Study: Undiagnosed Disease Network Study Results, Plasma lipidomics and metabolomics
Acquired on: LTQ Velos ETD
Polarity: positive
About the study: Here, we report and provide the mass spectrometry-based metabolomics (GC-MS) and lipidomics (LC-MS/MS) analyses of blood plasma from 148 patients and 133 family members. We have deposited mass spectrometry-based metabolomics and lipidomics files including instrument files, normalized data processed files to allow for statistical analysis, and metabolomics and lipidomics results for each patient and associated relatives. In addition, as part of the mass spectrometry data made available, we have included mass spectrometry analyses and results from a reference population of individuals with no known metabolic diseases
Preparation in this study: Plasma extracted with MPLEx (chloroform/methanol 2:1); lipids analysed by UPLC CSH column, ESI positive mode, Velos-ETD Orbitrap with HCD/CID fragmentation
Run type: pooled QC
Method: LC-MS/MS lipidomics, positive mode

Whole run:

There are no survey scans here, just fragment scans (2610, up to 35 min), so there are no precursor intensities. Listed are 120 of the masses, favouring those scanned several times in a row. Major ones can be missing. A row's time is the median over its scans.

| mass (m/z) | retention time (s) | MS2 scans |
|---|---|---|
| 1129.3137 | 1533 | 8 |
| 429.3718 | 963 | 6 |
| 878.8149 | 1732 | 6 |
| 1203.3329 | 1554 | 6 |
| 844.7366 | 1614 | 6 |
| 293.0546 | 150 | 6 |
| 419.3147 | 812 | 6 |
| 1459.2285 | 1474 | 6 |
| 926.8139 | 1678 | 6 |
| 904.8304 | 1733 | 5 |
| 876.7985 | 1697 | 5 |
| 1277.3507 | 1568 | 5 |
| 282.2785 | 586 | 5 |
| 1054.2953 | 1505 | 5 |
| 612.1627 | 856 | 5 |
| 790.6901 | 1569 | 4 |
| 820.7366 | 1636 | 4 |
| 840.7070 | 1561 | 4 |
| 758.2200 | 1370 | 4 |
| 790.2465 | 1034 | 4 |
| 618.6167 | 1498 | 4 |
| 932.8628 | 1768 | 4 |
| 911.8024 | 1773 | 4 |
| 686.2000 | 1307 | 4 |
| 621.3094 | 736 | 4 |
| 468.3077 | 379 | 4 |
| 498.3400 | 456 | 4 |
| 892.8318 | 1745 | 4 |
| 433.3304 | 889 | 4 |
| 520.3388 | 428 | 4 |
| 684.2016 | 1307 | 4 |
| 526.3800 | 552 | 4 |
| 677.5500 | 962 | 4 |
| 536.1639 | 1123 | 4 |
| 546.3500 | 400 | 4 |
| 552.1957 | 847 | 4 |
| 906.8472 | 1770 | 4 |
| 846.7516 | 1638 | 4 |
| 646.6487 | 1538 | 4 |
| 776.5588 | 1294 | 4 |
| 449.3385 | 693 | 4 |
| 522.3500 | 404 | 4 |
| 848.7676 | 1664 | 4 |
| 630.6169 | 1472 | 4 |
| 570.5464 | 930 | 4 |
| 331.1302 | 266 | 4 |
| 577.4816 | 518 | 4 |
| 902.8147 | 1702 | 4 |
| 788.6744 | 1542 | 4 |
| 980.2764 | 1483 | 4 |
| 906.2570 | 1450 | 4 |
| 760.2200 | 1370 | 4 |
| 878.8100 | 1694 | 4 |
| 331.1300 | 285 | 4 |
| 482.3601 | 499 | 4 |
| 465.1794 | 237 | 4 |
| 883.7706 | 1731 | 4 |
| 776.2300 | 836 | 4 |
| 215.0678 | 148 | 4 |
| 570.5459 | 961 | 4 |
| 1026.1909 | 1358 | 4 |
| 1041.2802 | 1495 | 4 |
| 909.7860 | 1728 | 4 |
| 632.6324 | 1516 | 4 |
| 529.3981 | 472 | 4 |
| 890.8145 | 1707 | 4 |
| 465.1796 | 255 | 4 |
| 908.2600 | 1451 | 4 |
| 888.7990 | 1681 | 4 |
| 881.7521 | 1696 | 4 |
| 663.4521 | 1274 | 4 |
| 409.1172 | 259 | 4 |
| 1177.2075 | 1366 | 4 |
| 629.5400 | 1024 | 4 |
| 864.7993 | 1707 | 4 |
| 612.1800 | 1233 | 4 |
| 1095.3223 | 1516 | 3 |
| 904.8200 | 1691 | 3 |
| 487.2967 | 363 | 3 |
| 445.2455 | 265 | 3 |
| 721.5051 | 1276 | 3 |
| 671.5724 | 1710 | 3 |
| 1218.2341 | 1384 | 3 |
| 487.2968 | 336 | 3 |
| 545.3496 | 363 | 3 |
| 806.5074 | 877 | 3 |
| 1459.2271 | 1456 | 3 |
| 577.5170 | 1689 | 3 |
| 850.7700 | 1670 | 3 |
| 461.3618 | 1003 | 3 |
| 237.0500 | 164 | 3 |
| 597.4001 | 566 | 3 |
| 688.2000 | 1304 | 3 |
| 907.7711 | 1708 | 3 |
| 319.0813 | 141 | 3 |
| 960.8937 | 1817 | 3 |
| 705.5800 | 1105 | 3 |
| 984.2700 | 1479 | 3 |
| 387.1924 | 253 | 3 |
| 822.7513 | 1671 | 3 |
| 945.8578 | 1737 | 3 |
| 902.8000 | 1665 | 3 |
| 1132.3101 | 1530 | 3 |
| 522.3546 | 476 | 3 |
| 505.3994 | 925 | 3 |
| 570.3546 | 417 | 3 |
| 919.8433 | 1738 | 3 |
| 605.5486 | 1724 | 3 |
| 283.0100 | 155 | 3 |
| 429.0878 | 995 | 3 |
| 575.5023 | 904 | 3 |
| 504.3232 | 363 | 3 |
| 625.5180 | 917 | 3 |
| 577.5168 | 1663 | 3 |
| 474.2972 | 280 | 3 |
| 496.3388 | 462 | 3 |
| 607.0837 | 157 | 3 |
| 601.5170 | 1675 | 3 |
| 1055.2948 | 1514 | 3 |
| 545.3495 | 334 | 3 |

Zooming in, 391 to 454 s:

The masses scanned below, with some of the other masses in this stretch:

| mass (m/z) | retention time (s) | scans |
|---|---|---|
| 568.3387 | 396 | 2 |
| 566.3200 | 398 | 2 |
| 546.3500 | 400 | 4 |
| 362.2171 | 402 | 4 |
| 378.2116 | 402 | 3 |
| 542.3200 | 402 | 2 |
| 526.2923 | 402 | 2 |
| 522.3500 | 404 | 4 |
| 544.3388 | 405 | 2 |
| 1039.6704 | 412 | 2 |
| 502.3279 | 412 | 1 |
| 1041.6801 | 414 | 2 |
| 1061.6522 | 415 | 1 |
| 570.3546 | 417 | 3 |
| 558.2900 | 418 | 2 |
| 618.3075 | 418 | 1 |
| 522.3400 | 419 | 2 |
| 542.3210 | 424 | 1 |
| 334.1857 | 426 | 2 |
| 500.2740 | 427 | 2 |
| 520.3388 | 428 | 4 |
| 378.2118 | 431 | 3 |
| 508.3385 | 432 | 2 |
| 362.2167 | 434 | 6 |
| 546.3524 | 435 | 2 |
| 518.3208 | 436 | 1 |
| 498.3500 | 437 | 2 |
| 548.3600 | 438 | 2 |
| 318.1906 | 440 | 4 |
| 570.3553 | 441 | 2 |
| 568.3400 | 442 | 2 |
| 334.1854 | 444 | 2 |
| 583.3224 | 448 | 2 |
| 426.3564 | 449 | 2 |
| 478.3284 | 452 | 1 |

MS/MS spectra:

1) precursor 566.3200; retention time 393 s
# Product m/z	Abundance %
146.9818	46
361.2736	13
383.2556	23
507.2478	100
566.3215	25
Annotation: Peaks explained: 507.2478 C25H41NaO7P+, 361.2736 C23H37O3+, 146.9818 C2H5NaO4P+. Likely the lipid LPC 20:4 (C28H50NO7P, [M+Na]+). Confidence 0.85.

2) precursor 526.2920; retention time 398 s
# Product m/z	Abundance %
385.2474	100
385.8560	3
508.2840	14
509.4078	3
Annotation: Tentative composition C27H45NO7P+. A better scan would help confirm this.

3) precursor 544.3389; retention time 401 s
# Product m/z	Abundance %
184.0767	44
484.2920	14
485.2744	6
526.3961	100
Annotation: Tentative composition C28H51NO7P+. Some main peaks are unassigned, so the spectrum may be mixed.

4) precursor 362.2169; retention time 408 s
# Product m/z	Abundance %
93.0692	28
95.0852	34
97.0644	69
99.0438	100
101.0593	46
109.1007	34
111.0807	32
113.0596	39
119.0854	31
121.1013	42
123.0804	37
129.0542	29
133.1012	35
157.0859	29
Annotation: Tentative composition C17H32NO7+. Confidence 0.52.
Candidates, with the chance of each:
- 9% COCC(CC1OC2C(OCOC2N(C)C=O)C(OC)C1(C)C)OC as [M+H]+
- 8% Monic acid A, CC(=CC(=O)O)CC1OCC(CC2OC2C(C)C(C)O)C(O)C1O as [M+NH4]+
- 8% CC(=CC(=O)O)C(O)C1OCC(CC=CC(C)C(C)O)C(O)C1O as [M+NH4]+
- 75% none of these

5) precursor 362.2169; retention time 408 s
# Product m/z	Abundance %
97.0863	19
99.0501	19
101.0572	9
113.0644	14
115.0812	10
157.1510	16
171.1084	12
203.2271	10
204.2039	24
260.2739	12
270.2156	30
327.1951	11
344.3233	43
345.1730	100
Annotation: The ion is C17H32NO7+. A better scan would help confirm this. Some main peaks are unassigned, so the spectrum may be mixed.

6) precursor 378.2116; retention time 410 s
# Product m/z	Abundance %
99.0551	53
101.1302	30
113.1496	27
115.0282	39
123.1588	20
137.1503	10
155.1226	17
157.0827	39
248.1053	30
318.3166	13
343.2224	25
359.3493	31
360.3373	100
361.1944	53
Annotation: Low-mass fragments fit 99.0551 C4H7N2O+.

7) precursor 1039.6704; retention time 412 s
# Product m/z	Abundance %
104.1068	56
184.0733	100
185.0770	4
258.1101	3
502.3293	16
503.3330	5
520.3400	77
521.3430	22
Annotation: Fragment formulas: 184.0733 C5H15NO4P+, 104.1068 C5H14NO+. Tentative composition C52H101N2O14P2+. Confidence 0.84. Class: Glycerophospholipids.

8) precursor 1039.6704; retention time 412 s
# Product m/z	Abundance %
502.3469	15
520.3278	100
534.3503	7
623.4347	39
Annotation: Tentative composition C52H101N2O14P2+. A better scan would help confirm this. Some main peaks are unassigned, so the spectrum may be mixed.

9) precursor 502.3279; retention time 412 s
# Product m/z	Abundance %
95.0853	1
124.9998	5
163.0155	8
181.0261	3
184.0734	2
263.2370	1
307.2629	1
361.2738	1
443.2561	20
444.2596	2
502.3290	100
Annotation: Likely the lipid LPC O-18:4 (C26H48NO6P, [M+H]+). Confidence 0.87.

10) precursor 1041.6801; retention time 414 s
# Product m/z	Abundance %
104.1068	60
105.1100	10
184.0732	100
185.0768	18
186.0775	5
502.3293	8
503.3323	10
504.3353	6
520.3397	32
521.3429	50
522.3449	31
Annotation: Tentative composition C52H101N2O14P2+. The selected precursor is its M+2 isotope peak. Confidence 0.61.

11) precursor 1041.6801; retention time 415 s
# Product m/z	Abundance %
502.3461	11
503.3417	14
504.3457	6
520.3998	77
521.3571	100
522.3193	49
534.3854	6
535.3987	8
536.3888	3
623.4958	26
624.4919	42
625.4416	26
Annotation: Tentative composition C52H101N2O14P2+. The selected precursor is its M+2 isotope peak.

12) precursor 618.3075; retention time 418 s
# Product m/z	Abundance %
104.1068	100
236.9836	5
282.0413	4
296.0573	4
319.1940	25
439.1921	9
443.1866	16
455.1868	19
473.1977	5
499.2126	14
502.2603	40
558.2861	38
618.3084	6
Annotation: Precursor loses C2H4O2 to 558.2861. Low-mass fragments fit 104.1068 C5H14NO+.

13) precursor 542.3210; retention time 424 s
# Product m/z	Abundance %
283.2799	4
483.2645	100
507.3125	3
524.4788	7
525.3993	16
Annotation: The ion is C26H50NNaO7P+. A better scan would help confirm this. Some main peaks are unassigned, so the spectrum may be mixed.

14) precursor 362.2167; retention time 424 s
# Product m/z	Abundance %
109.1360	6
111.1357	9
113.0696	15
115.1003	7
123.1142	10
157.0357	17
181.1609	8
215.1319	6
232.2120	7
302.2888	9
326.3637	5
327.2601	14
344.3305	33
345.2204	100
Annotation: The ion is C17H32NO7+. A better scan would help confirm this.

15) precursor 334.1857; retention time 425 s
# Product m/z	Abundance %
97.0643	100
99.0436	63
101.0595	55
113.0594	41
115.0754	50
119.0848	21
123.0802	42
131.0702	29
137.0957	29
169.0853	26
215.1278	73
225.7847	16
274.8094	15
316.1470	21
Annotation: C15H28NO7+; most likely C15H24O7 as [M+NH4]+. No structure assigned. A better scan would help confirm this. Confidence 0.75.

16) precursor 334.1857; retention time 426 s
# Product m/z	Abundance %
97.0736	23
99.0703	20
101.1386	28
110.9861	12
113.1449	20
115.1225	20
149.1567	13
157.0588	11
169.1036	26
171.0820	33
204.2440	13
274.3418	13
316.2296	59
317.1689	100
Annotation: Tentative composition C15H28NO7+. A better scan would help confirm this.

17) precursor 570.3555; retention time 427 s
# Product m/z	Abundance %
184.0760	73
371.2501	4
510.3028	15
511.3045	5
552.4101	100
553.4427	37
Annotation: The ion is C30H53NO7P+. A better scan would help confirm this. Some main peaks are unassigned, so the spectrum may be mixed.

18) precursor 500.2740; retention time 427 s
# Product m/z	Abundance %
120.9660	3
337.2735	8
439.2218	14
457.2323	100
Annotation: Tentatively the lipid LPE 18:2 (C23H44NO7P, [M+Na]+). Confidence 0.53.

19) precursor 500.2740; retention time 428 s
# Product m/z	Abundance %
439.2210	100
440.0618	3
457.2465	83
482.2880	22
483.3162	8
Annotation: The ion is C23H44NNaO7P+. A better scan would help confirm this.

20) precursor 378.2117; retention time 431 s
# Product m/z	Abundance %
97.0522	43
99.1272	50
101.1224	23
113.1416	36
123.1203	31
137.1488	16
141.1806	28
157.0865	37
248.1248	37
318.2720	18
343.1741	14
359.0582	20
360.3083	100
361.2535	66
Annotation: Precursor loses H2O + NH3 to 343.1741. Low-mass fragments fit 157.0865 C8H13O3+.

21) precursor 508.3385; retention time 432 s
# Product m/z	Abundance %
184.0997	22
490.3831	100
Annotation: The ion is C25H51NO7P+. A better scan would help confirm this. Some main peaks are unassigned, so the spectrum may be mixed.

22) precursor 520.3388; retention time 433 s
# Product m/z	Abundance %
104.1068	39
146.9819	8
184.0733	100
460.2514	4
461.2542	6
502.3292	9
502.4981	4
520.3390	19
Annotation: C26H51NO7P+; most likely C26H50NO7P as [M+H]+. No structure assigned. Confidence 0.95. Class: Glycerophospholipids.

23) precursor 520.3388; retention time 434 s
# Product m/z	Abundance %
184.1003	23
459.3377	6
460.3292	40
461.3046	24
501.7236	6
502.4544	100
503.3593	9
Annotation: The ion is C26H51NO7P+. A better scan would help confirm this.

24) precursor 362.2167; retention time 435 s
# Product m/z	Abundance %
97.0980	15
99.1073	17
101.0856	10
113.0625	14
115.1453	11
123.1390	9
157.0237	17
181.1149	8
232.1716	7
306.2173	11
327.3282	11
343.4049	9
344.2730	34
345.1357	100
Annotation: The ion is C17H32NO7+. A better scan would help confirm this.

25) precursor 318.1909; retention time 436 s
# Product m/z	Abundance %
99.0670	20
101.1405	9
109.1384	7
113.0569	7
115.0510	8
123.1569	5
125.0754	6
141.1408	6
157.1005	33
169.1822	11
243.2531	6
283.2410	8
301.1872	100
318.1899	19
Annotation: The ion is C15H28NO6+. A better scan would help confirm this. Confidence 0.97.

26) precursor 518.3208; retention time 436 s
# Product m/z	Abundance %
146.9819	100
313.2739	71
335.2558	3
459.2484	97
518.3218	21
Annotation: Fragment formulas: 459.2484 C21H41NaO7P+, 146.9819 C2H5NaO4P+. Tentatively the lipid LPC 16:0 (C24H50NO7P, [M+Na]+). Confidence 0.64.

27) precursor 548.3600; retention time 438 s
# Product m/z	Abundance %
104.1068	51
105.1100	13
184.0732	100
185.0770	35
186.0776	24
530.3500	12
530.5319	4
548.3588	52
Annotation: Tentatively the lipid LPC 20:3 (C28H52NO7P, [M+H]+). The selected precursor is its M+2 isotope peak. Confidence 0.56.

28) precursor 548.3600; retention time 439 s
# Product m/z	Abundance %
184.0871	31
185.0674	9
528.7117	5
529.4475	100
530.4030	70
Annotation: Tentative composition C28H53NO7P+. The selected precursor is its M+2 isotope peak.

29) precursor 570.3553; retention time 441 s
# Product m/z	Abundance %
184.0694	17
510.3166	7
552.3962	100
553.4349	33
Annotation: The ion is C30H53NO7P+. A better scan would help confirm this. Some main peaks are unassigned, so the spectrum may be mixed.

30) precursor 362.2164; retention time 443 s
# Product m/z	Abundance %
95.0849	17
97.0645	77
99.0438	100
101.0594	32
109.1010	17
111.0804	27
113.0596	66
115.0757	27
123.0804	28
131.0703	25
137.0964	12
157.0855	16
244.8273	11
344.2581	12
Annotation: Assigned product ions: 113.0596 C6H9O2+, 101.0594 C5H9O2+, 99.0438 C5H7O2+, 97.0645 C6H9O+. C17H32NO7+; most likely C17H28O7 as [M+NH4]+. No structure assigned. Confidence 0.79.

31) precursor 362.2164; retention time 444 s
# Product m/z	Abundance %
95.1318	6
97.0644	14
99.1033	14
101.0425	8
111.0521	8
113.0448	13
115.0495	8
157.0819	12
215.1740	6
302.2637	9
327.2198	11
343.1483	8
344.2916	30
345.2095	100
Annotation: The ion is C17H32NO7+. A better scan would help confirm this.

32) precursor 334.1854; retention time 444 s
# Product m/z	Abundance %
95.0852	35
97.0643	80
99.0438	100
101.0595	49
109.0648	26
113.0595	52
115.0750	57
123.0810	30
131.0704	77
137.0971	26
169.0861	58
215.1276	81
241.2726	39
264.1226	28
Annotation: The ion is C15H28NO7+. A better scan would help confirm this. Confidence 0.95.

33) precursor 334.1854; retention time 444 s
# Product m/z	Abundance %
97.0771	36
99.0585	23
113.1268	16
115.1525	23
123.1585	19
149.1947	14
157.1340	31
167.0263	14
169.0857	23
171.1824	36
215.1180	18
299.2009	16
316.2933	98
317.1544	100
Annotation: The ion is C15H28NO7+. A better scan would help confirm this.

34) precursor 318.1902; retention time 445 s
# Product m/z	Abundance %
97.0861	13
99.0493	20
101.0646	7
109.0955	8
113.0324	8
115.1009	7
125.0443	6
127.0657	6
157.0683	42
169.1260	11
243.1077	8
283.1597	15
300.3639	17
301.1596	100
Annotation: The ion is C15H28NO6+. A better scan would help confirm this.

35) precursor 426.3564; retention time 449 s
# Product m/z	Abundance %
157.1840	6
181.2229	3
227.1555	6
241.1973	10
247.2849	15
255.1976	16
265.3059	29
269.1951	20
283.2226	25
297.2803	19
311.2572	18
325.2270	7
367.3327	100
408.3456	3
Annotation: Tentative composition C25H48NO4+. A better scan would help confirm this.

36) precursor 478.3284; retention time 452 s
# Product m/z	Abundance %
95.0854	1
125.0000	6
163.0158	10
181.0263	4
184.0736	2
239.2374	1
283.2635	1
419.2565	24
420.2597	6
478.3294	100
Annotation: Likely the lipid LPC O-16:2 (C24H48NO6P, [M+H]+). Confidence 0.74.

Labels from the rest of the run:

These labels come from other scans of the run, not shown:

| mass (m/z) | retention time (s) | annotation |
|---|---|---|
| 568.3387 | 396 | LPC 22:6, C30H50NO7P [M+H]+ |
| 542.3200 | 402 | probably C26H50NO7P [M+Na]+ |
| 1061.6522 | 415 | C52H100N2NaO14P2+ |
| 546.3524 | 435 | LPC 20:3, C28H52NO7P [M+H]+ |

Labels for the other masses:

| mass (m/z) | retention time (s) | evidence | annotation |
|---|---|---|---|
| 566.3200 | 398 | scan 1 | likely LPC 20:4, C28H50NO7P [M+Na]+ |
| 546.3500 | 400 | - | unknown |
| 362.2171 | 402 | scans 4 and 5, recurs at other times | tentatively C17H32NO7+ (perhaps background, or a peak's tail) |
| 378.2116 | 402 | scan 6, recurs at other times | unknown (perhaps background, or a peak's tail) |
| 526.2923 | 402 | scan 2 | tentatively C27H45NO7P+ |
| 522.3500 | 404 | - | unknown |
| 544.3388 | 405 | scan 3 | tentatively C28H51NO7P+ (the spectrum may be mixed) |
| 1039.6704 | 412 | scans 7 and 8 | tentatively C52H101N2O14P2+ |
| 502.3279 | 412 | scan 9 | likely LPC O-18:4, C26H48NO6P [M+H]+ |
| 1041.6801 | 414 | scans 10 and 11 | perhaps an isotope peak of C52H101N2O14P2+ |
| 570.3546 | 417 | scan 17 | probably C30H53NO7P+ (the spectrum may be mixed) |
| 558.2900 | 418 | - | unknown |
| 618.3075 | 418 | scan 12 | unknown |
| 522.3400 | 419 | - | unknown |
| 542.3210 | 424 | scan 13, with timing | probably [M+Na]+ of the molecule that gives 520.3388 (C26H50NO7P) |
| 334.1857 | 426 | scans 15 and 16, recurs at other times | probably C15H24O7 [M+NH4]+ (perhaps background, or a peak's tail) |
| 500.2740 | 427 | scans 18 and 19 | tentatively LPE 18:2, C23H44NO7P [M+Na]+ |
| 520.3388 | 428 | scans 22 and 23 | probably C26H50NO7P [M+H]+ |
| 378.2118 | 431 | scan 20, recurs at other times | unknown (perhaps background, or a peak's tail) |
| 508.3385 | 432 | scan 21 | probably C25H51NO7P+ (the spectrum may be mixed) |
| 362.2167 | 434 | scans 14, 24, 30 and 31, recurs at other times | probably C17H28O7 [M+NH4]+ (perhaps background, or a peak's tail) |
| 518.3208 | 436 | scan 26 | tentatively LPC 16:0, C24H50NO7P [M+Na]+ |
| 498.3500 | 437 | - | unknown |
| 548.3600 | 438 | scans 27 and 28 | perhaps an isotope peak of C28H53NO7P+ |
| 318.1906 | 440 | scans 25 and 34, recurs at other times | probably C15H28NO6+ (perhaps background, or a peak's tail) |
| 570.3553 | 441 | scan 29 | probably C30H53NO7P+ (the spectrum may be mixed) |
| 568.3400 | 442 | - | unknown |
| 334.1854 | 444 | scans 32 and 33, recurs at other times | probably C15H28NO7+ (perhaps background, or a peak's tail) |
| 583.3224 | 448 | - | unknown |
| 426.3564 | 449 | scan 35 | tentatively C25H48NO4+ |
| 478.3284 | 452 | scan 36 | likely LPC O-16:2, C24H48NO6P [M+H]+ |

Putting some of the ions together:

- At 428 s, 2 masses probably come from one molecule, C26H50NO7P: 520.3388 [M+H]+ and 542.3210 [M+Na]+.